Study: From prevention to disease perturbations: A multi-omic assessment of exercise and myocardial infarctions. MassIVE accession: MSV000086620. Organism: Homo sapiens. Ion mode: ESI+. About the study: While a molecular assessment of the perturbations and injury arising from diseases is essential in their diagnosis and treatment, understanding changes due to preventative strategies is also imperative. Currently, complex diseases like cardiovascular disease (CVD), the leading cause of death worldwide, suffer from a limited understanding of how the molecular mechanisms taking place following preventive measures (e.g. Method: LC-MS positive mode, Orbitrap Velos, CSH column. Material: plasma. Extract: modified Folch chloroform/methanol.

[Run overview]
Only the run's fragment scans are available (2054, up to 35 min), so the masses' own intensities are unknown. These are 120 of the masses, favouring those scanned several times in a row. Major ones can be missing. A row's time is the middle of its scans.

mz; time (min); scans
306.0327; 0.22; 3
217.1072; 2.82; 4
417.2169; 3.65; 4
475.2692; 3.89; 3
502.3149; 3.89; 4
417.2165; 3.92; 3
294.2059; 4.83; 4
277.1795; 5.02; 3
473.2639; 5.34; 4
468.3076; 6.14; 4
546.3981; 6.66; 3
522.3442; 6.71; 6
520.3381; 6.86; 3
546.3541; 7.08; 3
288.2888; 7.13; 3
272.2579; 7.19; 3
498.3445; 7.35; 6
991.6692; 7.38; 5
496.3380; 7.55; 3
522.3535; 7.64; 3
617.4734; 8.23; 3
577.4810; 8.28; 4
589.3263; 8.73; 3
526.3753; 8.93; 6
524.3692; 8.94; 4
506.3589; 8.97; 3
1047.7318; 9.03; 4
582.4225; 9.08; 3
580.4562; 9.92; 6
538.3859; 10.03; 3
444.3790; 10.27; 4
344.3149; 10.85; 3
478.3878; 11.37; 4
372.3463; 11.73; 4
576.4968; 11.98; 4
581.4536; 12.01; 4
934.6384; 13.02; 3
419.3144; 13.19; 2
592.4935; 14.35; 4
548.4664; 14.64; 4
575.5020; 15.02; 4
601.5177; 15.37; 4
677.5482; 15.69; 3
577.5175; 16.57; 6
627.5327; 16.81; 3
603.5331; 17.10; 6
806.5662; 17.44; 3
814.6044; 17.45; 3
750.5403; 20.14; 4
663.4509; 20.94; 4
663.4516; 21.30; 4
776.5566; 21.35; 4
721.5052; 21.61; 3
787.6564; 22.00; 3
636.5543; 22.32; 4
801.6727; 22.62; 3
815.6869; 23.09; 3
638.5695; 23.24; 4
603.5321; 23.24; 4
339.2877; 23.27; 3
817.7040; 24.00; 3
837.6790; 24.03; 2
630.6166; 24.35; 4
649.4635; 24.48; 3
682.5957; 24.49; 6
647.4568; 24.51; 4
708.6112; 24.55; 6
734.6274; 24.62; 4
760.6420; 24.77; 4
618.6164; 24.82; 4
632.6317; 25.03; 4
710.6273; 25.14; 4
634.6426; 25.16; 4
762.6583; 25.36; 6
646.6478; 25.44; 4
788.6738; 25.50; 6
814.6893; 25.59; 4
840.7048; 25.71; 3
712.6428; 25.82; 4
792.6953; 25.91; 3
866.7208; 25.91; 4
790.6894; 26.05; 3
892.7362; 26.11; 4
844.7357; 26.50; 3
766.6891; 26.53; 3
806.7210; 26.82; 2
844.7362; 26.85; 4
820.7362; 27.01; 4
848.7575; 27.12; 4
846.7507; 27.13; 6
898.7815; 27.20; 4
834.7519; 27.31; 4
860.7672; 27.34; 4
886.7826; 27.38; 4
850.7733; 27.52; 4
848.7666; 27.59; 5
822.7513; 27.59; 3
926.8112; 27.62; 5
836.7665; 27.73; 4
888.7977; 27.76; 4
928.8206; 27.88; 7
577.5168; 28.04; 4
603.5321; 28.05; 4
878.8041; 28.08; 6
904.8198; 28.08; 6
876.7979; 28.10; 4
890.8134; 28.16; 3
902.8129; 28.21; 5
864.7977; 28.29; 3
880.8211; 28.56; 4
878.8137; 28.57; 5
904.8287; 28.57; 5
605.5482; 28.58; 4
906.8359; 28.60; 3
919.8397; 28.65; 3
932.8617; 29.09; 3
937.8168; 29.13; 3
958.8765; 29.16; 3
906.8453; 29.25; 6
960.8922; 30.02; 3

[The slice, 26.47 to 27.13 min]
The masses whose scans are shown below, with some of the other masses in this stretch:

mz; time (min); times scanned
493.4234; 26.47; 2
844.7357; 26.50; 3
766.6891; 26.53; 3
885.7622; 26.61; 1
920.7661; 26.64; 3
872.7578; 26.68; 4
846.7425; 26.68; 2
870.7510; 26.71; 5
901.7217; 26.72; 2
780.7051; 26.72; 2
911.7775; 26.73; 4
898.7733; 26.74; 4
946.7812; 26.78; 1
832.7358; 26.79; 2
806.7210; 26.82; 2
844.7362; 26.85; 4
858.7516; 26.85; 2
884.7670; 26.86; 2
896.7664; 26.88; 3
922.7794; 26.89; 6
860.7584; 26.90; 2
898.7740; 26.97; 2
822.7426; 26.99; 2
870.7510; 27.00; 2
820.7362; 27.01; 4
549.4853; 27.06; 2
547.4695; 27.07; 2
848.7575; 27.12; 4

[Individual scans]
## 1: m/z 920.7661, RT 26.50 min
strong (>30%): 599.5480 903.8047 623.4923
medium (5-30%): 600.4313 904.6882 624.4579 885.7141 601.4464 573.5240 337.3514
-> Ion formula C59H102NO6+; adduct and structure open. Confidence 0.99.
Annotated peaks:
- m/z 573.5240 C38H69O3+
- m/z 601.4464 C37H61O6+
- m/z 623.4923 C40H65NO4+•

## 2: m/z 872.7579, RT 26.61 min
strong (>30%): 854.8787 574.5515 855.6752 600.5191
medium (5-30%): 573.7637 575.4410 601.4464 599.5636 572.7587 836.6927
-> Ion formula probably C55H100NO6+. The selected precursor is its M+2 isotope peak.

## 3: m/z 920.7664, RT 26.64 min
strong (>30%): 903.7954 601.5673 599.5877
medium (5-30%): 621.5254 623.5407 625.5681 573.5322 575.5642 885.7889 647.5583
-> Ion formula probably C59H102NO6+. Confidence 0.88.
Annotated peaks:
- m/z 601.5673 C44H73+
- m/z 621.5254 C42H69O3+
- m/z 623.5407 C42H71O3+
- m/z 625.5681 C46H73+
- m/z 647.5583 C41H75O5+

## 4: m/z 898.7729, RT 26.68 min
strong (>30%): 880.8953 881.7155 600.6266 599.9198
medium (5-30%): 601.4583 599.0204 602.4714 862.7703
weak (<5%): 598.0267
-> Ion formula probably C57H102NO6+. The selected precursor is its M+2 isotope peak.

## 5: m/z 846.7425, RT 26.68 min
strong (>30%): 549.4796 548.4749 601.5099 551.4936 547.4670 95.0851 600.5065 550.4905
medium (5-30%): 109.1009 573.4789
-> Ion formula C53H98NO6+; adduct and structure open. The selected precursor is its M+2 isotope peak.

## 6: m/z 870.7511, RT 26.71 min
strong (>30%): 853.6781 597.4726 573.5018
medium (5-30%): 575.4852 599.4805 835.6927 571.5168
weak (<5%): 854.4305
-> Ion formula C55H100NO6+; adduct and structure open. A better scan would help confirm this. Some main peaks are unassigned, so the spectrum may be mixed.

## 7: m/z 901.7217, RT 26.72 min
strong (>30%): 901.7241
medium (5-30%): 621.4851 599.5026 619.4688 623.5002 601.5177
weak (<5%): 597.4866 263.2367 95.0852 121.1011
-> Ion formula probably C57H98NaO6+.
Annotated peaks:
- m/z 95.0852 C7H11+
- m/z 121.1011 C9H13+
- m/z 263.2367 C18H31O+
- m/z 901.7241 C57H98NaO6+ (precursor)

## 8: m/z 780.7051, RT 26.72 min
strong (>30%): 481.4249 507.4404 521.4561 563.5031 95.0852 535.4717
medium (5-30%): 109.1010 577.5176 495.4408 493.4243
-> triacylglycerol; TG 45:1; C48H90O6; [M+NH4]+.
Annotated peaks:
- m/z 95.0852 C7H11+
- m/z 109.1010 C8H13+
- m/z 481.4249 C30H57O4+
- m/z 493.4243 C31H57O4+
- m/z 495.4408 C31H59O4+
- m/z 507.4404 C32H59O4+
- m/z 521.4561 C33H61O4+
- m/z 535.4717 C34H63O4+
- m/z 563.5031 C36H67O4+
- m/z 577.5176 C37H69O4+

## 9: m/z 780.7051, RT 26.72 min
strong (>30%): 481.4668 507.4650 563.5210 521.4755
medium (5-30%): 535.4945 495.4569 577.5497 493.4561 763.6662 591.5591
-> Ion formula C48H94NO6+; adduct and structure open. A better scan would help confirm this.

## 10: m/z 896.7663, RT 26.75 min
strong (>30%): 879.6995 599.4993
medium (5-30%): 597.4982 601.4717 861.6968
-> Ion formula probably C57H102NO6+. Some main peaks are unassigned, so the spectrum may be mixed.

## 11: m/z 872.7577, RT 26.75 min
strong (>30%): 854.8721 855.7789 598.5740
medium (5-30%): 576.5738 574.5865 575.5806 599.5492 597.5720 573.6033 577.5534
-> Ion formula probably C55H100NO6+. The selected precursor is its M+2 isotope peak.

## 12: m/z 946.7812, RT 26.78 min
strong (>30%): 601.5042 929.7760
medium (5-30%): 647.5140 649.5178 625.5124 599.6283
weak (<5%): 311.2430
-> Ion formula C61H104NO6+; adduct and structure open. Confidence 1.00. Likely class: Glycerolipids.
Annotated peaks:
- m/z 601.5042 C38H67NO4+•
- m/z 649.5178 C43H69O4+

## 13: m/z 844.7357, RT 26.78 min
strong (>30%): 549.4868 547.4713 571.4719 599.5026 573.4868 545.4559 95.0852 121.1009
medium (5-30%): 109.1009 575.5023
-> [M+NH4]+ of TG 50:4, C53H94O6 (rule-based lipid annotation).
Annotated peaks:
- m/z 95.0852 C7H11+
- m/z 109.1009 C8H13+
- m/z 121.1009 C9H13+
- m/z 545.4559 C35H61O4+
- m/z 547.4713 C35H63O4+
- m/z 549.4868 C35H65O4+
- m/z 571.4719 C37H63O4+
- m/z 573.4868 C37H65O4+
- m/z 575.5023 C37H67O4+
- m/z 599.5026 C39H67O4+

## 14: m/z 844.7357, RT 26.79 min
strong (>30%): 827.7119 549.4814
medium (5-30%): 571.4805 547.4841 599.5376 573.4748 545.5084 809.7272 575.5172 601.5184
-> Ion formula C53H98NO6+; adduct and structure open. Confidence 1.00.
Annotated peaks:
- m/z 573.4748 C36H63NO4+•
- m/z 599.5376 C40H71O3+
- m/z 601.5184 C39H69O4+
- m/z 809.7272 C53H95NO4+•
- m/z 827.7119 C53H95O6+ loss of NH3

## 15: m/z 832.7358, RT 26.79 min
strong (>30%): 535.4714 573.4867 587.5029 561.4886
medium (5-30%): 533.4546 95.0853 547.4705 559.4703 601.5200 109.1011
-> Lipid: TG 49:3 (C52H94O6, [M+NH4]+).
Annotated peaks:
- m/z 95.0853 C7H11+
- m/z 109.1011 C8H13+
- m/z 533.4546 C34H61O4+
- m/z 535.4714 C34H63O4+
- m/z 547.4705 C35H63O4+
- m/z 559.4703 C36H63O4+
- m/z 561.4886 C36H65O4+
- m/z 573.4867 C37H65O4+
- m/z 587.5029 C38H67O4+
- m/z 601.5200 C39H69O4+

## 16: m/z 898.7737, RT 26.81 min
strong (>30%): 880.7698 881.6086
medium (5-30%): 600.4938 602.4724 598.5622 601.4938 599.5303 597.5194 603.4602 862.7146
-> Ion formula probably C57H102NO6+. The selected precursor is its M+2 isotope peak.

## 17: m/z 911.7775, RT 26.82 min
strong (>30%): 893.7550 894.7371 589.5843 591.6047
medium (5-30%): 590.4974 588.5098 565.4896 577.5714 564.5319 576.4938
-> Ion formula probably C57H103N2O6+. This ion alone may not settle the call.

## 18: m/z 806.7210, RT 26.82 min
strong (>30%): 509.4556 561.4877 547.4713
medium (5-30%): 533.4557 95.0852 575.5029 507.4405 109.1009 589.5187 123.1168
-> Lipid: TG 47:2 (C50H92O6, [M+NH4]+).
Annotated peaks:
- m/z 95.0852 C7H11+
- m/z 109.1009 C8H13+
- m/z 123.1168 C9H15+
- m/z 507.4405 C32H59O4+
- m/z 509.4556 C32H61O4+
- m/z 533.4557 C34H61O4+
- m/z 547.4713 C35H63O4+
- m/z 561.4877 C36H65O4+
- m/z 575.5029 C37H67O4+
- m/z 589.5187 C38H69O4+

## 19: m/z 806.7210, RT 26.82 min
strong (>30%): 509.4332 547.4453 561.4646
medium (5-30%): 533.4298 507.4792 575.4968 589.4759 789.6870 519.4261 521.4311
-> Ion formula probably C50H96NO6+. Some main peaks are unassigned, so the spectrum may be mixed.

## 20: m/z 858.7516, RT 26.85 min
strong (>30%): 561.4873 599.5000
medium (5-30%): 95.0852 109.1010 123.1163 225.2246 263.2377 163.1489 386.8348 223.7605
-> [M+NH4]+ of TG 51:4, C54H96O6 (rule-based lipid annotation).
Annotated peaks:
- m/z 95.0852 C7H11+
- m/z 109.1010 C8H13+
- m/z 123.1163 C9H15+
- m/z 263.2377 C18H31O+
- m/z 561.4873 C36H65O4+
- m/z 599.5000 C39H67O4+

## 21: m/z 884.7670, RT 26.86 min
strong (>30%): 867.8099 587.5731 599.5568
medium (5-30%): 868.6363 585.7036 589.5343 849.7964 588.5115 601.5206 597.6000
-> Ion formula probably C56H102NO6+. Some main peaks are unassigned, so the spectrum may be mixed.

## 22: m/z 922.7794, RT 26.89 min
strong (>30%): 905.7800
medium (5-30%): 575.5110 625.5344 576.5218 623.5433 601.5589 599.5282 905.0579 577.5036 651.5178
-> Ion formula probably C59H104NO6+. A better scan would help confirm this. Confidence 0.72.
Annotated peaks:
- m/z 577.5036 C36H67NO4+•
- m/z 599.5282 C39H69NO3+•
- m/z 601.5589 C43H71N+•
- m/z 905.7800 C59H103NO5+•

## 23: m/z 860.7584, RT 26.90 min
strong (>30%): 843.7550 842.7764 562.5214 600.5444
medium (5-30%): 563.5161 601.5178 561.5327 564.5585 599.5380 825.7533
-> Ion formula probably C54H100NO6+. The selected precursor is its M+2 isotope peak.

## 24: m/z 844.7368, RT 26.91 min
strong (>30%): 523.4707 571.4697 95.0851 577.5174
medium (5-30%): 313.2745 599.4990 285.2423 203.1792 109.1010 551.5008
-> [M+NH4]+ of TG 50:4, C53H94O6 (rule-based lipid annotation).
Annotated peaks:
- m/z 95.0851 C7H11+
- m/z 109.1010 C8H13+
- m/z 203.1792 C15H23+
- m/z 285.2423 C17H33O3+
- m/z 313.2745 C19H37O3+
- m/z 523.4707 C33H63O4+
- m/z 551.5008 C35H67O4+
- m/z 571.4697 C37H63O4+
- m/z 577.5174 C37H69O4+

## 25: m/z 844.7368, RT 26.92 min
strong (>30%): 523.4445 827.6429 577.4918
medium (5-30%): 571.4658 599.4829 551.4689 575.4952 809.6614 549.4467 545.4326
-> Ion formula probably C53H98NO6+. Some main peaks are unassigned, so the spectrum may be mixed.

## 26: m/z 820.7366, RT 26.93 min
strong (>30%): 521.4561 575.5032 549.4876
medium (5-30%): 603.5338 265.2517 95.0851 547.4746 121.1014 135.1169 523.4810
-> [M+NH4]+ of TG 48:2, C51H94O6 (rule-based lipid annotation).
Annotated peaks:
- m/z 95.0851 C7H11+
- m/z 121.1014 C9H13+
- m/z 135.1169 C10H15+
- m/z 265.2517 C18H33O+
- m/z 521.4561 C33H61O4+
- m/z 549.4876 C35H65O4+
- m/z 575.5032 C37H67O4+
- m/z 603.5338 C39H71O4+

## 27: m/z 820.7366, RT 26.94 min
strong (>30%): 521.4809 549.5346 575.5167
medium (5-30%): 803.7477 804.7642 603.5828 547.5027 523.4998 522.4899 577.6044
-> Ion formula probably C51H98NO6+.

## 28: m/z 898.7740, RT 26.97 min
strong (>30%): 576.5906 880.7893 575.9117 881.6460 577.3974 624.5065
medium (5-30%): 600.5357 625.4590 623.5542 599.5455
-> Ion formula probably C57H102NO6+. The selected precursor is its M+2 isotope peak.

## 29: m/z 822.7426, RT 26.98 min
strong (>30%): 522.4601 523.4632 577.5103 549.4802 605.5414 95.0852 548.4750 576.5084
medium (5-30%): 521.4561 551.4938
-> Ion formula C51H98NO6+; adduct and structure open. The selected precursor is its M+2 isotope peak.

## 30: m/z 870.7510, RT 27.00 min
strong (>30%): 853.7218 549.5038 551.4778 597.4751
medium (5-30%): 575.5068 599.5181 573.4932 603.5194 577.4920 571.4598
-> Ion formula C55H100NO6+; adduct and structure open.

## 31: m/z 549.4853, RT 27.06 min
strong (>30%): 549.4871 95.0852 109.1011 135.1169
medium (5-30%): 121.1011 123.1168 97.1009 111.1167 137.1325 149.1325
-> Ion formula C35H65O4+; adduct and structure open. Confidence 0.99.
Annotated peaks:
- m/z 95.0852 C7H11+
- m/z 97.1009 C7H13+
- m/z 109.1011 C8H13+
- m/z 111.1167 C8H15+
- m/z 121.1011 C9H13+
- m/z 123.1168 C9H15+
- m/z 135.1169 C10H15+
- m/z 137.1325 C10H17+
- m/z 149.1325 C11H17+
- m/z 549.4871 C35H65O4+ (precursor)

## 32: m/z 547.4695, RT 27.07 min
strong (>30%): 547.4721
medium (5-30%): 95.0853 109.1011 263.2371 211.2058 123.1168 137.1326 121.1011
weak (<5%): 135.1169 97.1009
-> Ion formula C35H63O4+; adduct and structure open. Confidence 0.97. Likely class: Glycerolipids.
Annotated peaks:
- m/z 95.0853 C7H11+
- m/z 97.1009 C7H13+
- m/z 109.1011 C8H13+
- m/z 121.1011 C9H13+
- m/z 123.1168 C9H15+
- m/z 135.1169 C10H15+
- m/z 137.1326 C10H17+
- m/z 211.2058 C14H27O+
- m/z 263.2371 C18H31O+
- m/z 547.4721 C35H63O4+ (precursor)

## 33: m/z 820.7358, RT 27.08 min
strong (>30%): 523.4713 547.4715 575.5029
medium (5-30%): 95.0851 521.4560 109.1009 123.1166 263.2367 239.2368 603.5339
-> triacylglycerol; TG 48:2; C51H94O6; [M+NH4]+. Only the total of carbons and double bonds is known.
Annotated peaks:
- m/z 95.0851 C7H11+
- m/z 109.1009 C8H13+
- m/z 123.1166 C9H15+
- m/z 239.2368 C16H31O+
- m/z 263.2367 C18H31O+
- m/z 521.4560 C33H61O4+
- m/z 523.4713 C33H63O4+
- m/z 547.4715 C35H63O4+
- m/z 575.5029 C37H67O4+
- m/z 603.5339 C39H71O4+

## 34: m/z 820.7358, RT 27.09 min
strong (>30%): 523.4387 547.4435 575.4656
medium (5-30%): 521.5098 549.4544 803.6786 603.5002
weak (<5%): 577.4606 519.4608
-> Ion formula C51H98NO6+; adduct and structure open. A better scan would help confirm this.

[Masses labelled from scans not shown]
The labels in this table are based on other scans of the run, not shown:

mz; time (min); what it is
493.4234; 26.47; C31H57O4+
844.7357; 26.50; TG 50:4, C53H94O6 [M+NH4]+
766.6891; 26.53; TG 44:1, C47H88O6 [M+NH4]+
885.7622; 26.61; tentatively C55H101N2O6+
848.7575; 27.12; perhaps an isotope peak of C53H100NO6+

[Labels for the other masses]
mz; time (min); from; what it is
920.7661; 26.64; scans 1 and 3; C59H102NO6+
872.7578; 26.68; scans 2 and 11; perhaps an isotope peak of C55H100NO6+
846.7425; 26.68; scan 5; perhaps an isotope peak of C53H98NO6+
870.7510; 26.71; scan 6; probably C55H100NO6+ (the spectrum may be mixed)
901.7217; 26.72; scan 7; tentatively C57H98NaO6+
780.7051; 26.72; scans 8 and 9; TG 45:1, C48H90O6 [M+NH4]+
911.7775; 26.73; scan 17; tentatively C57H103N2O6+
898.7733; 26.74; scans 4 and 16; perhaps an isotope peak of C57H102NO6+
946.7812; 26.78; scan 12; C61H104NO6+
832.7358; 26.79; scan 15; TG 49:3, C52H94O6 [M+NH4]+
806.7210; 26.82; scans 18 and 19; TG 47:2, C50H92O6 [M+NH4]+
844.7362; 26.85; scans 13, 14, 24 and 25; TG 50:4, C53H94O6 [M+NH4]+
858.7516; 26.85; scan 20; TG 51:4, C54H96O6 [M+NH4]+
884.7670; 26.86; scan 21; tentatively C56H102NO6+ (the spectrum may be mixed)
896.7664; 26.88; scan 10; tentatively C57H102NO6+ (the spectrum may be mixed)
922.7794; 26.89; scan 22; tentatively C59H104NO6+
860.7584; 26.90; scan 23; perhaps an isotope peak of C54H100NO6+
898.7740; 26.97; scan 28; perhaps an isotope peak of C57H102NO6+
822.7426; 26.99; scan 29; perhaps an isotope peak of C51H98NO6+
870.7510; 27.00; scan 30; probably C55H100NO6+
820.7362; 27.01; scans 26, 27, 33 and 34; TG 48:2, C51H94O6 [M+NH4]+
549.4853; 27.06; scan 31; C35H65O4+
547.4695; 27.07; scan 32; C35H63O4+